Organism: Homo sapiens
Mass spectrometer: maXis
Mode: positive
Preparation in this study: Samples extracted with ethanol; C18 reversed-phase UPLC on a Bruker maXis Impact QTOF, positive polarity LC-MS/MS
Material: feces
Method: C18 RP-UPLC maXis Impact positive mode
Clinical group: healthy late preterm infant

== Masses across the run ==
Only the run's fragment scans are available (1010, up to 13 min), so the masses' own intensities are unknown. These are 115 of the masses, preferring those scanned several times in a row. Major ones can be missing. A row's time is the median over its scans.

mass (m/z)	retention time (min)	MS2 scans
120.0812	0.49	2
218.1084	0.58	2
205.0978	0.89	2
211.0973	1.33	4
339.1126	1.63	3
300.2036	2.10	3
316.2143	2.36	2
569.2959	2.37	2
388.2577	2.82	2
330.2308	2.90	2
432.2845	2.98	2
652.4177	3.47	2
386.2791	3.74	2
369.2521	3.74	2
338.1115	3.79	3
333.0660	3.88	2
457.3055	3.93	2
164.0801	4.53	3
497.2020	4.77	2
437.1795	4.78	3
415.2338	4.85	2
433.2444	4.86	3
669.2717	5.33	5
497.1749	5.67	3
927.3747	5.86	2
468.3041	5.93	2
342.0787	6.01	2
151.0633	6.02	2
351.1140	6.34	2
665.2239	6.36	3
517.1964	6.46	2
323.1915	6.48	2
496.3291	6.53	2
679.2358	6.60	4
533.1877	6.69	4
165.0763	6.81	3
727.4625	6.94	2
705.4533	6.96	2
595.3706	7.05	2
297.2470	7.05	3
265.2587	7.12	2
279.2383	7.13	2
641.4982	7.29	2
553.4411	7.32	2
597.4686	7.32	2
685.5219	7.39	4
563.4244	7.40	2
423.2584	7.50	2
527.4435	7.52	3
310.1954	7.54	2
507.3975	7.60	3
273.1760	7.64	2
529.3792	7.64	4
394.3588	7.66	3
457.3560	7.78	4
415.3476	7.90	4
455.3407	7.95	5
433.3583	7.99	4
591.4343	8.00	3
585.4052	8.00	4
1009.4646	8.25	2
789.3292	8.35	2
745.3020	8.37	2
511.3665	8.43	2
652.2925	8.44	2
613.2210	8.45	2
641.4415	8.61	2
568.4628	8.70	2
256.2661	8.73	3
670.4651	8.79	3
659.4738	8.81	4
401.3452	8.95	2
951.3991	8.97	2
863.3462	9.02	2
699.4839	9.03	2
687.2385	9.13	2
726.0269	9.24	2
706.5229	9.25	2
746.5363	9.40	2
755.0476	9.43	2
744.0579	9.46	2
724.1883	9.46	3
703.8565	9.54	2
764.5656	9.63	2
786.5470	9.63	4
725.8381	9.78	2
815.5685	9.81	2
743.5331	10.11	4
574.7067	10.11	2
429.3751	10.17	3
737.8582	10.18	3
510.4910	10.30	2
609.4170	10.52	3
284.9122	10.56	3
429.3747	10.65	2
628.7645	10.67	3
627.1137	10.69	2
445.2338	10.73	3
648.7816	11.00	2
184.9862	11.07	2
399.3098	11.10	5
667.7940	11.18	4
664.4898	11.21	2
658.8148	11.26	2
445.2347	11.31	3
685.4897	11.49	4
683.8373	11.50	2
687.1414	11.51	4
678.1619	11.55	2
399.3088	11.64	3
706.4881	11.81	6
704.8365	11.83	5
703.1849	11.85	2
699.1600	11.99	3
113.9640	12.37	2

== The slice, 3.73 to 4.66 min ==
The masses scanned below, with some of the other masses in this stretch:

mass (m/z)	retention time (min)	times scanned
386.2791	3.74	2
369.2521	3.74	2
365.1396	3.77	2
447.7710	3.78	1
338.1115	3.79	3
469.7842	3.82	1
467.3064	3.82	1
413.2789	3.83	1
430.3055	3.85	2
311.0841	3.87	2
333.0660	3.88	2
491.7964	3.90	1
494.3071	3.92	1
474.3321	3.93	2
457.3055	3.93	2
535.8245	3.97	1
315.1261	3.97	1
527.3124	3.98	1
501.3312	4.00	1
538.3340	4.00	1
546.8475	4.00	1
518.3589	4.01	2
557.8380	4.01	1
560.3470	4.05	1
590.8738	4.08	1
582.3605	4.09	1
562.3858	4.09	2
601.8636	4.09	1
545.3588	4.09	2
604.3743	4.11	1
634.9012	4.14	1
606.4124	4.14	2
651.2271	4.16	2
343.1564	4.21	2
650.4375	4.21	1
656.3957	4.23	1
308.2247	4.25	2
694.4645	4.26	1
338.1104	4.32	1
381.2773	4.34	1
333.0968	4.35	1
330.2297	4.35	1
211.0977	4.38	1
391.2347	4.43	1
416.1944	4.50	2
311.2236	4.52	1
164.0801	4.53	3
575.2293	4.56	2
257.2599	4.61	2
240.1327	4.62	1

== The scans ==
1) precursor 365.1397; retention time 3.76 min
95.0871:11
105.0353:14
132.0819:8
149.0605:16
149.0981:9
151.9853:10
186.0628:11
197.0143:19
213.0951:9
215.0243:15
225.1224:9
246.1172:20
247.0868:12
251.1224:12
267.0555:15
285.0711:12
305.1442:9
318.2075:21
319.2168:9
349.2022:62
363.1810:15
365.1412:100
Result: Tentative composition C20H22NaO5+. A better scan would help confirm this.

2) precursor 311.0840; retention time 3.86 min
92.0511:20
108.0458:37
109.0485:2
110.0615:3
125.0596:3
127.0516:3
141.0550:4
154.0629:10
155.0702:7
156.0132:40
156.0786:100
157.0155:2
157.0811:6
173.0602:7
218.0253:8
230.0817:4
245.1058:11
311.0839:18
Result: Tentatively Sulfadimethoxine, COc1cc(NS(=O)(=O)c2ccc(N)cc2)nc(OC)n1 (C12H14N4O4S, [M+H]+). A better scan would help confirm this. Estimated probability 0.66.
Peak assignments: m/z 92.0511 C6H6N+ | m/z 108.0458 C6H6NO+ | m/z 154.0629 C6H8N3O2+ | m/z 155.0702 C8H11O3+ | m/z 156.0132 C6H6NO2S+ | m/z 156.0786 C6H10N3O2+ | m/z 218.0253 C6H8N3O4S+ (C6H7N lost) | m/z 245.1058 C12H13N4O2+ (H2O2S lost) | m/z 311.0839 C12H15N4O4S+ precursor
Candidates for C12H14N4O4S [M+H]+, with the chance of each: Sulfadimethoxine, COc1cc(NS(=O)(=O)c2ccc(N)cc2)nc(OC)n1: 66% | sulphamoprine, COc1cc(OC)nc(NS(=O)(=O)c2ccc(N)cc2)n1: 8% | Sulfadoxine, COc1ncnc(NS(=O)(=O)c2ccc(N)cc2)c1OC: 4% | something else: 22%

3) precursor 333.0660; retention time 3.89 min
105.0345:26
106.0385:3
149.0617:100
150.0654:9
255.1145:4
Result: Appears at about the same time as scan 2, and the two masses fit one molecule, C12H14N4O4S, as [M+H]+ there and [M+Na]+ here. Tentatively Sulfadimethoxine, COc1cc(NS(=O)(=O)c2ccc(N)cc2)nc(OC)n1 (C12H14N4O4S, [M+Na]+). Estimated probability 0.65. Likely class: Benzene and substituted derivatives. This ion alone may not settle the call.
Peak assignments: m/z 105.0345 C7H5O+ | m/z 149.0617 C9H9O2+

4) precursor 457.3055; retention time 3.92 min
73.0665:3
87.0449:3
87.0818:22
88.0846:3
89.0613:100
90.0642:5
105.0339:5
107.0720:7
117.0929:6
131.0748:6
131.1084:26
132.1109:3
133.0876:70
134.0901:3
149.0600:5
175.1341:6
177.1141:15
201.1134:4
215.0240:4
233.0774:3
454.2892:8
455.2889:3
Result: Likely formula C21H44O10 ([M+H]+, ion C21H45O10+). Estimated probability 0.84. Likely class: Organooxygen compounds. A better scan would help confirm this.
Peak assignments: m/z 87.0818 C5H11O+ | m/z 89.0613 C4H9O2+ | m/z 105.0339 C7H5O+ | m/z 107.0720 C4H11O3+ | m/z 117.0929 C6H13O2+ | m/z 131.1084 C7H15O2+ | m/z 133.0876 C6H13O3+ | m/z 149.0600 C9H9O2+ | m/z 175.1341 C9H19O3+ | m/z 177.1141 C8H17O4+
Candidates for C21H44O10 [M+H]+, with the chance of each: CCCOCCOCCOCCOCCOCCOCCOCCOCCOCCO: 17% | CC(C)OCCOCCOCCOCCOCCOCCOCCOCCOCCO: 8% | something else: 75%

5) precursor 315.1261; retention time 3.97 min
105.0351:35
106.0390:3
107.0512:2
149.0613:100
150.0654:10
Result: Likely Diethylene glycol dibenzoate, O=C(OCCOCCOC(=O)c1ccccc1)c1ccccc1 or a close isomer (C18H18O5, [M+H]+). Estimated probability 0.89.
Peak assignments: m/z 105.0351 C7H5O+ | m/z 149.0613 C9H9O2+
Candidates for C18H18O5 [M+H]+, with the chance of each: Diethylene glycol dibenzoate, O=C(OCCOCCOC(=O)c1ccccc1)c1ccccc1: 48% | something else: 52%

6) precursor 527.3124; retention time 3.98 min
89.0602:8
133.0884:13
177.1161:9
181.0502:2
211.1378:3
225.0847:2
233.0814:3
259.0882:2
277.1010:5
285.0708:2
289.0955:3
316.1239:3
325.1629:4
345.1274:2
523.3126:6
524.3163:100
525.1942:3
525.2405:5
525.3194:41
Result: Tentative composition C24H47O12+. A better scan would help confirm this. Much of the strong signal is not assigned to this ion.

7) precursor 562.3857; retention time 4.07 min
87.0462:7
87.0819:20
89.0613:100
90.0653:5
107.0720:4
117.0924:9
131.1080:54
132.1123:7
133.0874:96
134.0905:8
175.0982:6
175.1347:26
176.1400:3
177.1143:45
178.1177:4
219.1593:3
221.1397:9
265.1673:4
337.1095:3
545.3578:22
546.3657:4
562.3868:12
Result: Tentative composition C25H56NO12+. A better scan would help confirm this. Estimated probability 0.74.
Peak assignments: m/z 87.0462 C4H7O2+ | m/z 87.0819 C5H11O+ | m/z 89.0613 C4H9O2+ | m/z 117.0924 C6H13O2+ | m/z 131.1080 C7H15O2+ | m/z 133.0874 C6H13O3+ | m/z 175.0982 C8H15O4+ | m/z 175.1347 C9H19O3+ | m/z 177.1143 C8H17O4+ | m/z 221.1397 C10H21O5+ | m/z 545.3578 C25H53O12+ (NH3 lost) | m/z 562.3868 C25H56NO12+ precursor
Candidates for C25H52O12 [M+NH4]+, with the chance of each: CCCOCCOCCOCCOCCOCCOCCOCCOCCOCCOCCOCCO: 22% | something else: 78%

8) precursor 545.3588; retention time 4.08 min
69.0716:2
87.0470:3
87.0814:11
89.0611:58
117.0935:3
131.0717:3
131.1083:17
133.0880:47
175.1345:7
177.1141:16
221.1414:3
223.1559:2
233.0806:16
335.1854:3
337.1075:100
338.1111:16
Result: Tentative composition C25H53O12+. This ion alone may not settle the call. Estimated probability 0.55.
Peak assignments: m/z 87.0814 C5H11O+ | m/z 89.0611 C4H9O2+ | m/z 131.1083 C7H15O2+ | m/z 133.0880 C6H13O3+ | m/z 175.1345 C9H19O3+ | m/z 177.1141 C8H17O4+ | m/z 233.0806 C13H13O4+

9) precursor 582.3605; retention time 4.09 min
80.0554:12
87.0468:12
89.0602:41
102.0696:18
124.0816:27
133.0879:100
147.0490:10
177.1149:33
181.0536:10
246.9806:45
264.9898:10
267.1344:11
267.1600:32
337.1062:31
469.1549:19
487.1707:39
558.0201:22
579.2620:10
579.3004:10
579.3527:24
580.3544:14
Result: Tentative composition C38H48NO4+. This ion alone may not settle the call.

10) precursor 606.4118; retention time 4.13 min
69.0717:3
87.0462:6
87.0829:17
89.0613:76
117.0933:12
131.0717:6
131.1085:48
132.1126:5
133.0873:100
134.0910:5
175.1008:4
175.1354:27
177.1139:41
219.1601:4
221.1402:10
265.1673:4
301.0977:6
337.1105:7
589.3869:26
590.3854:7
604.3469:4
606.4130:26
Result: Likely formula C27H56O13 ([M+NH4]+, ion C27H60NO13+). A better scan would help confirm this. Estimated probability 0.86.
Peak assignments: m/z 87.0462 C4H7O2+ | m/z 87.0829 C5H11O+ | m/z 89.0613 C4H9O2+ | m/z 117.0933 C6H13O2+ | m/z 131.0717 C6H11O3+ | m/z 131.1085 C7H15O2+ | m/z 133.0873 C6H13O3+ | m/z 175.1354 C9H19O3+ | m/z 177.1139 C8H17O4+ | m/z 221.1402 C10H21O5+ | m/z 589.3869 C27H57O13+ (NH3 lost) | m/z 606.4130 C27H60NO13+ precursor
Candidates for C27H56O13 [M+NH4]+, with the chance of each: CCCOCCOCCOCCOCCOCCOCCOCCOCCOCCOCCOCCOCCO: 23% | CC(C)OCCOCCOCCOCCOCCOCCOCCOCCOCCOCCOCCOCCO: 19% | something else: 58%

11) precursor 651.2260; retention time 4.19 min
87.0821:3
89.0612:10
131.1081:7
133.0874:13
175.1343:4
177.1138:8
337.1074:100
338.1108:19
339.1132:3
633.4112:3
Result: Tentative composition C36H36NaO10+. Estimated probability 0.83.
Peak assignments: m/z 131.1081 C7H15O2+ | m/z 175.1343 C9H19O3+

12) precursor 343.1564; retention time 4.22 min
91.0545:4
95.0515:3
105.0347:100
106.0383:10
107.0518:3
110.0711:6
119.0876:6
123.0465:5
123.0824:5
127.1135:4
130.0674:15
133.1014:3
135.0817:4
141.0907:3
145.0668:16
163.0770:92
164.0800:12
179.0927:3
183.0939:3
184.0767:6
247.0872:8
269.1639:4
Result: Likely formula C20H22O5 ([M+H]+, ion C20H23O5+). Estimated probability 0.74.
Peak assignments: m/z 105.0347 C7H5O+ | m/z 119.0876 C9H11+ | m/z 123.0465 C7H7O2+ | m/z 123.0824 C8H11O+ | m/z 127.1135 C8H15O+ | m/z 145.0668 C10H9O+ | m/z 163.0770 C10H11O2+

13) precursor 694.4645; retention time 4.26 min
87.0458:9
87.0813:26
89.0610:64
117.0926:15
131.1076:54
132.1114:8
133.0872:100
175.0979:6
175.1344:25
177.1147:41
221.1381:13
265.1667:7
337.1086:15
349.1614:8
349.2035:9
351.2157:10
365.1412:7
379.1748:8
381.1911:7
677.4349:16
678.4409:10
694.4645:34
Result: Tentative composition C31H68NO15+. Estimated probability 0.54.
Peak assignments: m/z 87.0458 C4H7O2+ | m/z 87.0813 C5H11O+ | m/z 89.0610 C4H9O2+ | m/z 117.0926 C6H13O2+ | m/z 131.1076 C7H15O2+ | m/z 133.0872 C6H13O3+ | m/z 175.0979 C8H15O4+ | m/z 175.1344 C9H19O3+ | m/z 177.1147 C8H17O4+ | m/z 221.1381 C10H21O5+ | m/z 265.1667 C12H25O6+ | m/z 349.2035 C20H29O5+ | m/z 677.4349 C31H65O15+ (NH3 lost) | m/z 694.4645 C31H68NO15+ precursor
Candidates for C31H64O15 [M+NH4]+, with the chance of each: CCCOCCOCCOCCOCCOCCOCCOCCOCCOCCOCCOCCOCCOCCOCCO: 26% | something else: 74%

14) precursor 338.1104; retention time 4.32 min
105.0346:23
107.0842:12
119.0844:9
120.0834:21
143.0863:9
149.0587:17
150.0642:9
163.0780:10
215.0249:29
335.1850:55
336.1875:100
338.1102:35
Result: Tentative composition C18H18NaO5+. The selected precursor is its M+1 isotope peak.

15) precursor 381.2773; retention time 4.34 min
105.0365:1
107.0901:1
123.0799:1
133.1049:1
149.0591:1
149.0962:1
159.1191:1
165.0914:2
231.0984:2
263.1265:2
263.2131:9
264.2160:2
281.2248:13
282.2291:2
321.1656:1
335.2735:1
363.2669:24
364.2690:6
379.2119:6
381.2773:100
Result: Tentative composition C21H37N2O4+. A better scan would help confirm this. Estimated probability 0.62.
Peak assignments: m/z 123.0799 C8H11O+ | m/z 149.0591 C9H9O2+ | m/z 149.0962 C10H13O+ | m/z 159.1191 C12H15+ | m/z 165.0914 C10H13O2+ | m/z 263.2131 C16H27N2O+ | m/z 281.2248 C16H29N2O2+ | m/z 335.2735 C20H35N2O2+ (CH2O2 lost) | m/z 363.2669 C21H35N2O3+ (H2O lost) | m/z 381.2773 C21H37N2O4+ precursor

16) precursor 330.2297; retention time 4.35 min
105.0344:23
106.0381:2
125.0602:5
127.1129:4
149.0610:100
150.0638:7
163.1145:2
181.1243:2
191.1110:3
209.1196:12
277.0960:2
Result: Tentative composition C17H32NO5+. A better scan would help confirm this. Estimated probability 0.67.
Peak assignments: m/z 105.0344 C7H5O+ | m/z 125.0602 C7H9O2+ | m/z 149.0610 C9H9O2+

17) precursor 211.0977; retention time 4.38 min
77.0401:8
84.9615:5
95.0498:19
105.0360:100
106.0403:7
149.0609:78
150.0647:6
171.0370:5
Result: Likely 2-(2-Hydroxyethoxy)ethyl benzoate, O=C(OCCOCCO)c1ccccc1 (C11H14O4, [M+H]+). Estimated probability 0.75.
Peak assignments: m/z 77.0401 C6H5+ phenyl | m/z 95.0498 C6H7O+ | m/z 105.0360 C7H5O+ benzoyl | m/z 149.0609 C9H9O2+ (*CCOC(=O)c1ccccc1)
Candidates for C11H14O4 [M+H]+, with the chance of each: 2-(2-Hydroxyethoxy)ethyl benzoate, O=C(OCCOCCO)c1ccccc1: 75% | something else: 25%

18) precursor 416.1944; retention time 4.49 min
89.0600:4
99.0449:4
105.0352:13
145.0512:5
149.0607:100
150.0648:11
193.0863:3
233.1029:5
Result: Tentative composition C19H30NO9+. Estimated probability 0.67.
Peak assignments: m/z 89.0600 C4H9O2+ | m/z 99.0449 C5H7O2+ | m/z 105.0352 C7H5O+ | m/z 145.0512 C6H9O4+ | m/z 149.0607 C9H9O2+ | m/z 233.1029 C10H17O6+
Candidates for C19H26O9 [M+NH4]+, with the chance of each: O=C(O)CCC(=O)OCCOCCOCCOCCOC(=O)c1ccccc1 (in silico): 17% | something else: 83%

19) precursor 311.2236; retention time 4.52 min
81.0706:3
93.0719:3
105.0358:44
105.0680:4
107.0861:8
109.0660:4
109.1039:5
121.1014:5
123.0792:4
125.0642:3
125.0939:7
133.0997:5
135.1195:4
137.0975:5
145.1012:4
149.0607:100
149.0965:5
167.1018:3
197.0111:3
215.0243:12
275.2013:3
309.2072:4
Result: Likely formula C18H30O4 ([M+H]+, ion C18H31O4+). Estimated probability 0.76.
Peak assignments: m/z 105.0358 C7H5O+ | m/z 107.0861 C8H11+ | m/z 121.1014 C9H13+ | m/z 135.1195 C10H15+ | m/z 137.0975 C9H13O+ | m/z 149.0607 C9H9O2+ | m/z 149.0965 C10H13O+

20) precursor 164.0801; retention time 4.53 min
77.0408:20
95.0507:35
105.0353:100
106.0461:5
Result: Tentative composition C10H11O2+. The selected precursor is its M+1 isotope peak. Estimated probability 0.70.

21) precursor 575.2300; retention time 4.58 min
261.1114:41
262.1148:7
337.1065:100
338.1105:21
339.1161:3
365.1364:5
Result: Tentative composition C31H36NaO9+. Estimated probability 0.60.

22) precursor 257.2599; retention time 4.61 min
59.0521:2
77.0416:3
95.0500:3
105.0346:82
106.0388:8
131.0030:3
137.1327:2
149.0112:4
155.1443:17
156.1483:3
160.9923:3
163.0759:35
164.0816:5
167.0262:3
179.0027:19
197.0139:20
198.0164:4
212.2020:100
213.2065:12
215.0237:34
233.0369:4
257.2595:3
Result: Composition C15H33N2O+; not identified further. A better scan would help confirm this.

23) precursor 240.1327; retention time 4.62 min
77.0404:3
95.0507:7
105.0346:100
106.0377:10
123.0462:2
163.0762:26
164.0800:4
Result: Likely formula C13H18O4 ([M+H]+, ion C13H19O4+). The selected precursor is its M+1 isotope peak. Estimated probability 0.91.

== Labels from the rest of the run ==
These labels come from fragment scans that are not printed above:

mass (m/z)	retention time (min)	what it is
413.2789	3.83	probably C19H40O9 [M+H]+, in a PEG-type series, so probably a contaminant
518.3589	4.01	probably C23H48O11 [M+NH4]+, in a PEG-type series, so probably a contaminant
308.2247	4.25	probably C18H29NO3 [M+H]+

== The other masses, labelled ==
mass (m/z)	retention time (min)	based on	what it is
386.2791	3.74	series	probably a PEG-type polymer or detergent, one of a series with steps of C2H4O
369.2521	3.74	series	probably a PEG-type polymer or detergent, one of a series with steps of C2H4O
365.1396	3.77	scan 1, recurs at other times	tentatively C20H22NaO5+ (perhaps background, or a peak's tail)
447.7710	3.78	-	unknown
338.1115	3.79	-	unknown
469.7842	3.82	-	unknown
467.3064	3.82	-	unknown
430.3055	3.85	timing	probably [M+NH4]+ of the molecule that gives 413.2789 (C19H40O9), in a PEG-type series, so probably a contaminant
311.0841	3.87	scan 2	tentatively Sulfadimethoxine, C12H14N4O4S [M+H]+, often an added standard
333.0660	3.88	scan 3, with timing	probably [M+Na]+ of the molecule that gives 311.0841 (tentatively Sulfadimethoxine), often an added standard
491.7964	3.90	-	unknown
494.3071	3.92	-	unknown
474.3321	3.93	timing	probably [M+NH4]+ of the molecule that gives 457.3055 (C21H44O10), in a PEG-type series, so probably a contaminant
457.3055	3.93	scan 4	probably C21H44O10 [M+H]+, in a PEG-type series, so probably a contaminant
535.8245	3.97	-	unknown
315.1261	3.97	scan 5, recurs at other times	likely Diethylene glycol dibenzoate or an isomer, C18H18O5 [M+H]+, usually a lab contaminant (perhaps background, or a peak's tail)
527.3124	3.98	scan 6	tentatively C24H47O12+ (the spectrum may be mixed)
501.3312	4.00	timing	probably [M+H]+ of the molecule that gives 518.3589 (C23H48O11), in a PEG-type series, so probably a contaminant
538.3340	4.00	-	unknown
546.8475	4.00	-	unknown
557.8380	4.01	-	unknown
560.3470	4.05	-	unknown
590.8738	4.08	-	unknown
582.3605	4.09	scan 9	tentatively C38H48NO4+
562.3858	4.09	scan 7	tentatively C25H56NO12+, in a PEG-type series, so probably a contaminant
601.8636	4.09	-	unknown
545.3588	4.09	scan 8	tentatively C25H53O12+, in a PEG-type series, so probably a contaminant
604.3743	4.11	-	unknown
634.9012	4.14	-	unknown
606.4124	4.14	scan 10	probably C27H56O13 [M+NH4]+, in a PEG-type series, so probably a contaminant
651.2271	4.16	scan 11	tentatively C36H36NaO10+
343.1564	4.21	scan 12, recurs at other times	probably C20H22O5 [M+H]+ (perhaps background, or a peak's tail)
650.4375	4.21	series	probably a PEG-type polymer or detergent, one of a series with steps of C2H4O
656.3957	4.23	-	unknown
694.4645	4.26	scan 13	tentatively C31H68NO15+, in a PEG-type series, so probably a contaminant
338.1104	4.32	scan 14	perhaps an isotope peak of C18H18NaO5+
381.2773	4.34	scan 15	tentatively C21H37N2O4+
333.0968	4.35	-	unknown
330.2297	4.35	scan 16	tentatively C17H32NO5+
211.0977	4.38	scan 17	likely 2-(2-Hydroxyethoxy)ethyl benzoate, C11H14O4 [M+H]+, usually a lab contaminant
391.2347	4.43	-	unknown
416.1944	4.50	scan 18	tentatively C19H30NO9+
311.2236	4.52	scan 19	probably C18H30O4 [M+H]+
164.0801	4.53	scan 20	perhaps an isotope peak of C10H11O2+
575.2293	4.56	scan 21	tentatively C31H36NaO9+
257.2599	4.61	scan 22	probably C15H33N2O+
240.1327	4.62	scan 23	perhaps an isotope peak of C13H19O4+

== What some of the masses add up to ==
- At 3.83 min, 2 masses probably come from one molecule, C19H40O9, in a PEG-type series, so probably a contaminant: 413.2789 [M+H]+ and 430.3055 [M+NH4]+.
- At 3.87 min, 2 masses probably come from one molecule, tentatively Sulfadimethoxine (C12H14N4O4S), often an added standard: 311.0841 [M+H]+ and 333.0660 [M+Na]+.
- At 3.93 min, 2 masses probably come from one molecule, C21H44O10, in a PEG-type series, so probably a contaminant: 457.3055 [M+H]+ and 474.3321 [M+NH4]+.
- At 4.01 min, 2 masses probably come from one molecule, C23H48O11, in a PEG-type series, so probably a contaminant: 518.3589 [M+NH4]+ and 501.3312 [M+H]+.